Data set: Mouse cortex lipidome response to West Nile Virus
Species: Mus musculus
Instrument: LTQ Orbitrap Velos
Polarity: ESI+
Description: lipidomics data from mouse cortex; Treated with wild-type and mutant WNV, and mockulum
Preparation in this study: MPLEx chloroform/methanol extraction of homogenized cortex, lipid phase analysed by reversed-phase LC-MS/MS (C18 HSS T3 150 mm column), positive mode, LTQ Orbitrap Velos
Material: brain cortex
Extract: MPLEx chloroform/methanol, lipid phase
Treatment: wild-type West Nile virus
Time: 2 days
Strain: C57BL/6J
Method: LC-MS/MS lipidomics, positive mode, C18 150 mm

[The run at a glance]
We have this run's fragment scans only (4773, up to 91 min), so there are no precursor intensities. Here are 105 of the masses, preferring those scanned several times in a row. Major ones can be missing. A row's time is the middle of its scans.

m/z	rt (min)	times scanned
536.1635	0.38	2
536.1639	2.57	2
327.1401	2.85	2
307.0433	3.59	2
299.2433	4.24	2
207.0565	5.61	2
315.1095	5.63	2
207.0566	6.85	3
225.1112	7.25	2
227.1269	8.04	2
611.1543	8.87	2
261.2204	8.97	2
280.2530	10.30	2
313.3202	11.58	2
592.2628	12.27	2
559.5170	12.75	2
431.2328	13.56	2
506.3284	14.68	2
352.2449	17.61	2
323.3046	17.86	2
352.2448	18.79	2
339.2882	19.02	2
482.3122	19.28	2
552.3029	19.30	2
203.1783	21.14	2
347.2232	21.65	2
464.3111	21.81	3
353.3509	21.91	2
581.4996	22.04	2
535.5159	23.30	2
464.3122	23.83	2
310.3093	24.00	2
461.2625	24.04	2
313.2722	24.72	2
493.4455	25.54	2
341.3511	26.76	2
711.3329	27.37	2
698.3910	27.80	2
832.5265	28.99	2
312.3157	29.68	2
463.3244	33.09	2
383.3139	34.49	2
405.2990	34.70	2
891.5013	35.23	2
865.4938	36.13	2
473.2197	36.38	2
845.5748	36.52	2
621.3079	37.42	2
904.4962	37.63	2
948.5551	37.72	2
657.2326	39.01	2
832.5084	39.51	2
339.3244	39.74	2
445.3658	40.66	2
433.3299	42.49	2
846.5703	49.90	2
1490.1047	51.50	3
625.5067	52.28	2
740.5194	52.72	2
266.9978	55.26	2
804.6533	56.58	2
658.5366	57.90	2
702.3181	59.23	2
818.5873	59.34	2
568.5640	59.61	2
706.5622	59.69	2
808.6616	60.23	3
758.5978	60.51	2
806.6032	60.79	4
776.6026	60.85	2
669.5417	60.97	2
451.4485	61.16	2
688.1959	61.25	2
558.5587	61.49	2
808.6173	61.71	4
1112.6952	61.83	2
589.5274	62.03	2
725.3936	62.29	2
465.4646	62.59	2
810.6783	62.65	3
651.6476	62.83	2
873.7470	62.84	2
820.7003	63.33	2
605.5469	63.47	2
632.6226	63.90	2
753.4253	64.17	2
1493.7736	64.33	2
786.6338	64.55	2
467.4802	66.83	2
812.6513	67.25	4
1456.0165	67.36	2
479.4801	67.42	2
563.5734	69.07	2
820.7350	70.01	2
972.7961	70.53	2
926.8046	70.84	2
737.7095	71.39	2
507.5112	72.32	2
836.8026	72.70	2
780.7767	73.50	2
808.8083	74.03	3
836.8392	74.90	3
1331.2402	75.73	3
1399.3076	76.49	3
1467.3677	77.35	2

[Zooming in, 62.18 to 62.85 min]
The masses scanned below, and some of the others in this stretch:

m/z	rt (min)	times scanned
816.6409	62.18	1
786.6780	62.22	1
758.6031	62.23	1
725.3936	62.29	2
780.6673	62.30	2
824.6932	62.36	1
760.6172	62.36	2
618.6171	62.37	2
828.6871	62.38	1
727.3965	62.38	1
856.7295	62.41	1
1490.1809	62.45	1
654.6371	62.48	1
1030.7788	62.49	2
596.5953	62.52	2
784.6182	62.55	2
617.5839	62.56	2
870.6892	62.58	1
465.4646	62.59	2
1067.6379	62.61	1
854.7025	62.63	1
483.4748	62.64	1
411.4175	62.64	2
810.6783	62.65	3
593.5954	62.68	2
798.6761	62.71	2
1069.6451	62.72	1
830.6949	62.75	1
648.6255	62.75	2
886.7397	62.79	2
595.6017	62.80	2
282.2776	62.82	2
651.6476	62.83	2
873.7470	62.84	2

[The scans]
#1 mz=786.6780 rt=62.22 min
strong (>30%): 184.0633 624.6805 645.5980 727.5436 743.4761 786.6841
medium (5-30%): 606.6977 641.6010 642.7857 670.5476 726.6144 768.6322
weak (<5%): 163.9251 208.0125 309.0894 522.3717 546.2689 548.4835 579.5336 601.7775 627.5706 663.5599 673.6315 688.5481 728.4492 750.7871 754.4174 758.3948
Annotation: Tentative composition C46H92NO8+. A better scan would help confirm this. Some main peaks are unassigned, so the spectrum may be mixed.

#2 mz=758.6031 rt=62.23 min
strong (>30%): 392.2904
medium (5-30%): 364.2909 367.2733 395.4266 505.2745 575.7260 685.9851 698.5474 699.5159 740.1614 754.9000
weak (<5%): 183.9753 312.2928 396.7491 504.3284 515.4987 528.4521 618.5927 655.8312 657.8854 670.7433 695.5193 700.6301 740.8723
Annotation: A weak lead: PE 38:0, C43H86NO8P, [M+H-H2O]+.

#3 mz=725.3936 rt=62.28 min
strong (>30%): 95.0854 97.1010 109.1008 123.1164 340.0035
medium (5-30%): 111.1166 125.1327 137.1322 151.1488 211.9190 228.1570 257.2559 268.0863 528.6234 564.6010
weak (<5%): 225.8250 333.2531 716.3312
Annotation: Small ions: 137.1322 C10H17+, 125.1327 C9H17+, 123.1164 C9H15+, 111.1166 C8H15+, 109.1008 C8H13+, 97.1010 C7H13+, 95.0854 C7H11+.

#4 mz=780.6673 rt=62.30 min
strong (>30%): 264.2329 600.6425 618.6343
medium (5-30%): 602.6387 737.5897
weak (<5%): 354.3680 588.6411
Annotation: C47H90NO7+; most likely C47H91NO8 as [M+H-H2O]+. No structure assigned. A better scan would help confirm this.
Peaks:
264.2329 C17H30NO+
600.6425 C42H82N+

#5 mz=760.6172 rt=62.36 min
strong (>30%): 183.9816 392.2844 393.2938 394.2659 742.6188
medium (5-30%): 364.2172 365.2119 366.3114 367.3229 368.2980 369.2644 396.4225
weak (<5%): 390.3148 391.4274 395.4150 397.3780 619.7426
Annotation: Tentative composition C43H87NO7P+. A better scan would help confirm this.

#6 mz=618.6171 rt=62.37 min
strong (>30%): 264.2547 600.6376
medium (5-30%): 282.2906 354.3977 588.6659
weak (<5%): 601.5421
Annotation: Ion formula C41H80NO2+; adduct and structure open. A better scan would help confirm this. Some main peaks are unassigned, so the spectrum may be mixed.

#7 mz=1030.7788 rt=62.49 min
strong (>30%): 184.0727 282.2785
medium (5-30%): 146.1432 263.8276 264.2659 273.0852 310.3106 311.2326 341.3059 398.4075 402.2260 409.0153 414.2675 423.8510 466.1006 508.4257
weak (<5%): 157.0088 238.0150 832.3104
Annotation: C61H109NO9P+; most likely C61H108NO9P as [M+H]+. No structure assigned.
Peaks:
184.0727 C5H15NO4P+
282.2785 C18H36NO+
310.3106 C20H40NO+
311.2326 C15H36O4P+
341.3059 C21H41O3+
Possible structures for C61H108NO9P [M+H]+ (probability):
CCC=CCC=CCC=CCC=CCC=CCC=CCCC(=O)OC(COC(=O)CCCCCCCCCCCCCCCCC)COP(=O)(O)OCCNC(=O)CCCCCCCCCCCCCCC 10%
CCC=CCC=CCC=CCC=CCC=CCC=CCCC(=O)OCC(COP(=O)(O)OCCNC(=O)CCCCCCCCCCCCCCC)OC(=O)CCCCCCCCCCCCCCCCC 9%
CCCCCC=CCC=CCC=CCC=CCC=CCCC(=O)OC(COC(=O)CCCCCCCC=CCCCCCCCC)COP(=O)(O)OCCNC(=O)CCCCCCCCCCCCCCC 5%
CCCCCC=CCC=CCC=CCC=CCC=CCCC(=O)OCC(COP(=O)(O)OCCNC(=O)CCCCCCCCCCCCCCC)OC(=O)CCCCCCCC=CCCCCCCCC 4%
CCCCCC=CCC=CCC=CCC=CCC=CCCC(=O)OCC(COP(=O)(O)OCCNC(=O)CCCCCCCCCCCCCCC)OC(=O)CCCCCCCCCC=CCCCCCC 4%
not listed 68%

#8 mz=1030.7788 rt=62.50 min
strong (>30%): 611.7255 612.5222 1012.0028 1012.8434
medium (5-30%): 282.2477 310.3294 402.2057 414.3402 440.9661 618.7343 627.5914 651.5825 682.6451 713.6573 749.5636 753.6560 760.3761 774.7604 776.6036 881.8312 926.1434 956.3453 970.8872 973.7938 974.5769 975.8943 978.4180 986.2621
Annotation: Tentative composition C61H109NO9P+. A better scan would help confirm this.

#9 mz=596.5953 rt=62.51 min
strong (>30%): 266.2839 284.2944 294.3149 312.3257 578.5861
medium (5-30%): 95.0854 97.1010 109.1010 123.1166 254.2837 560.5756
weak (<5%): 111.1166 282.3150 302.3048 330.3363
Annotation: C38H78NO3+; most likely C38H77NO3 as [M+H]+. No structure assigned.
Peaks:
95.0854 C7H11+
97.1010 C7H13+
109.1010 C8H13+
123.1166 C9H15+
254.2837 C17H36N+
266.2839 C18H36N+
282.3150 C19H40N+
284.2944 C18H38NO+
294.3149 C20H40N+
312.3257 C20H42NO+
560.5756 C38H74NO+
578.5861 C38H76NO2+

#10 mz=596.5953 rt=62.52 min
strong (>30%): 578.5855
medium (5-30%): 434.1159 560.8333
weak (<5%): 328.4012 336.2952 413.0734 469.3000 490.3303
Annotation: Probably Cer 38:0;O2, C38H77NO3, as [M+H]+.
Peaks:
578.5855 C38H76NO2+

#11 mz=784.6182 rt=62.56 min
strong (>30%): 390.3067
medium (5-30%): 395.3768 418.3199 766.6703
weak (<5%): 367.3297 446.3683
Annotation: Tentative composition C45H87NO7P+.

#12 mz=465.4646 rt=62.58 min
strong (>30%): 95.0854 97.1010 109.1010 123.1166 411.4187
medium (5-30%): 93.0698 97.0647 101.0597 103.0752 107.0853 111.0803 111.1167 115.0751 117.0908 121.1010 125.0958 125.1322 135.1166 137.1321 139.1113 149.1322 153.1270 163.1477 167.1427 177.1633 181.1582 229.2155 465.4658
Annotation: Tentative composition C31H61O2+. Another ion of the same compound would help confirm this.
Peaks:
93.0698 C7H9+
95.0854 C7H11+
97.0647 C6H9O+
97.1010 C7H13+
101.0597 C5H9O2+
103.0752 C5H11O2+
107.0853 C8H11+
109.1010 C8H13+
111.0803 C7H11O+
111.1167 C8H15+
115.0751 C6H11O2+
117.0908 C6H13O2+
121.1010 C9H13+
123.1166 C9H15+
125.0958 C8H13O+
125.1322 C9H17+
135.1166 C10H15+
137.1321 C10H17+
139.1113 C9H15O+
149.1322 C11H17+
153.1270 C10H17O+
163.1477 C12H19+
167.1427 C11H19O+
177.1633 C13H21+
181.1582 C12H21O+
229.2155 C14H29O2+
411.4187 C27H55O2+
465.4658 precursor

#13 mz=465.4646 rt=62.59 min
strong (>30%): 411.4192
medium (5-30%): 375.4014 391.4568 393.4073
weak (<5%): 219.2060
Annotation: Tentative composition C31H61O2+. Another ion of the same compound would help confirm this.
Peaks:
393.4073 C27H53O+
411.4192 C27H55O2+

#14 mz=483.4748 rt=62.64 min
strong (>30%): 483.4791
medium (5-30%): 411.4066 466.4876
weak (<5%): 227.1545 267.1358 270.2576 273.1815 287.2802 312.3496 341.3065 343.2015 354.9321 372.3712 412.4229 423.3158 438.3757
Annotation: Ion formula C31H63O3+; adduct and structure open. A better scan would help confirm this.

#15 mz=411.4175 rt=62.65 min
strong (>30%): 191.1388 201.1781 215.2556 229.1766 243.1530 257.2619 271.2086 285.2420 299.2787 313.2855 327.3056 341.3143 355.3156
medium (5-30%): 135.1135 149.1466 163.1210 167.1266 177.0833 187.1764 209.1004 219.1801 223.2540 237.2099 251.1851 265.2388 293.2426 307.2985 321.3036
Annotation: Tentative composition C27H55O2+. A better scan would help confirm this. Some main peaks are unassigned, so the spectrum may be mixed.

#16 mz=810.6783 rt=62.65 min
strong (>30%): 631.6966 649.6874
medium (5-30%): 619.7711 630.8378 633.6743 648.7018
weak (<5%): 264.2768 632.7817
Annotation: Tentative composition C48H92NO8+.
Peaks:
648.7018 C44H90NO+
649.6874 C44H89O2+

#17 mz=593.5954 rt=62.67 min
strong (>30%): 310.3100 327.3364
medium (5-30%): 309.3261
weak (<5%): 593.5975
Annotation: [M+H]+ of C38H76N2O2; probably CCCCCCCCCCCCCCCCCC(=O)NCCNC(=O)CCCCCCCCCCCCCCCCC or a near isomer.
Peaks:
309.3261 C20H41N2+
310.3100 C20H40NO+
327.3364 C20H43N2O+
593.5975 precursor

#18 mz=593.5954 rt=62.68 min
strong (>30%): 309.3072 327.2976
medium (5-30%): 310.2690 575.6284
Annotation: Ion formula C38H77N2O2+; adduct and structure open. A better scan would help confirm this. Some main peaks are unassigned, so the spectrum may be mixed.

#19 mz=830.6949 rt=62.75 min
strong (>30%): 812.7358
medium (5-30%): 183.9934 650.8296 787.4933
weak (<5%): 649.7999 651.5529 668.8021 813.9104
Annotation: Tentative composition C48H97NO7P+. A better scan would help confirm this. Some main peaks are unassigned, so the spectrum may be mixed.

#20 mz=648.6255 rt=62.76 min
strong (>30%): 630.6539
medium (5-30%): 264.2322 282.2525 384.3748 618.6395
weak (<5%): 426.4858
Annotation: Ion formula C42H82NO3+; adduct and structure open. A better scan would help confirm this. Some main peaks are unassigned, so the spectrum may be mixed.

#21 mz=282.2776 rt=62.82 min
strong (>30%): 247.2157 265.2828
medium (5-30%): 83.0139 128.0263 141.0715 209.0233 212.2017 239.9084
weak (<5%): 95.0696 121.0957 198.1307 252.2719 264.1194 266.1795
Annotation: Ion formula C18H36NO+; adduct and structure open. A better scan would help confirm this. Some main peaks are unassigned, so the spectrum may be mixed.

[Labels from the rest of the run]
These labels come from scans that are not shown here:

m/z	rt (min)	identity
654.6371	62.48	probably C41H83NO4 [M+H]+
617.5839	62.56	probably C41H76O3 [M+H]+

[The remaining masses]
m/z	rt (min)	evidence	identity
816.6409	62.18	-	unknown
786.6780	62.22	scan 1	tentatively C46H92NO8+ (the spectrum may be mixed)
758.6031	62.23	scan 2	tentatively PE 38:0, C43H86NO8P [M+H-H2O]+
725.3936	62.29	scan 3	unknown
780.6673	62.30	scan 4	probably C47H91NO8 [M+H-H2O]+
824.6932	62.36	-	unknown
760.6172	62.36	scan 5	tentatively C43H87NO7P+
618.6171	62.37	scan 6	probably C41H80NO2+ (the spectrum may be mixed)
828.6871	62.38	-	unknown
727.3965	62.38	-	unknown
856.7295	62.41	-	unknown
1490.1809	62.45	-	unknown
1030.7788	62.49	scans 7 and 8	probably C61H108NO9P [M+H]+
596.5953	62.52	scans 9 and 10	likely Cer 38:0;O2, C38H77NO3 [M+H]+
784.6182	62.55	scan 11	tentatively C45H87NO7P+
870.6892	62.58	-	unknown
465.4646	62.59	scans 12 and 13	tentatively C31H61O2+
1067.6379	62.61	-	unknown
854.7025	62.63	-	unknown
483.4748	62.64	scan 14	probably C31H63O3+
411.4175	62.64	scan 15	tentatively C27H55O2+ (the spectrum may be mixed)
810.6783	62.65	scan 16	tentatively C48H92NO8+
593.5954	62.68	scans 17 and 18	likely CCCCCCCCCCCCCCCCCC(=O)NCCNC(=O)CCCCCCCCCCCCCCCCC or an isomer, C38H76N2O2 [M+H]+, usually a lab contaminant
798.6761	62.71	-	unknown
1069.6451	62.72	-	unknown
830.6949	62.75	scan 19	tentatively C48H97NO7P+ (the spectrum may be mixed)
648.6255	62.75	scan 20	probably C42H82NO3+ (the spectrum may be mixed)
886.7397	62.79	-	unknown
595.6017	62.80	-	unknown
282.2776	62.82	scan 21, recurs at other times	probably C18H36NO+ (the spectrum may be mixed) (perhaps background, or a peak's tail)
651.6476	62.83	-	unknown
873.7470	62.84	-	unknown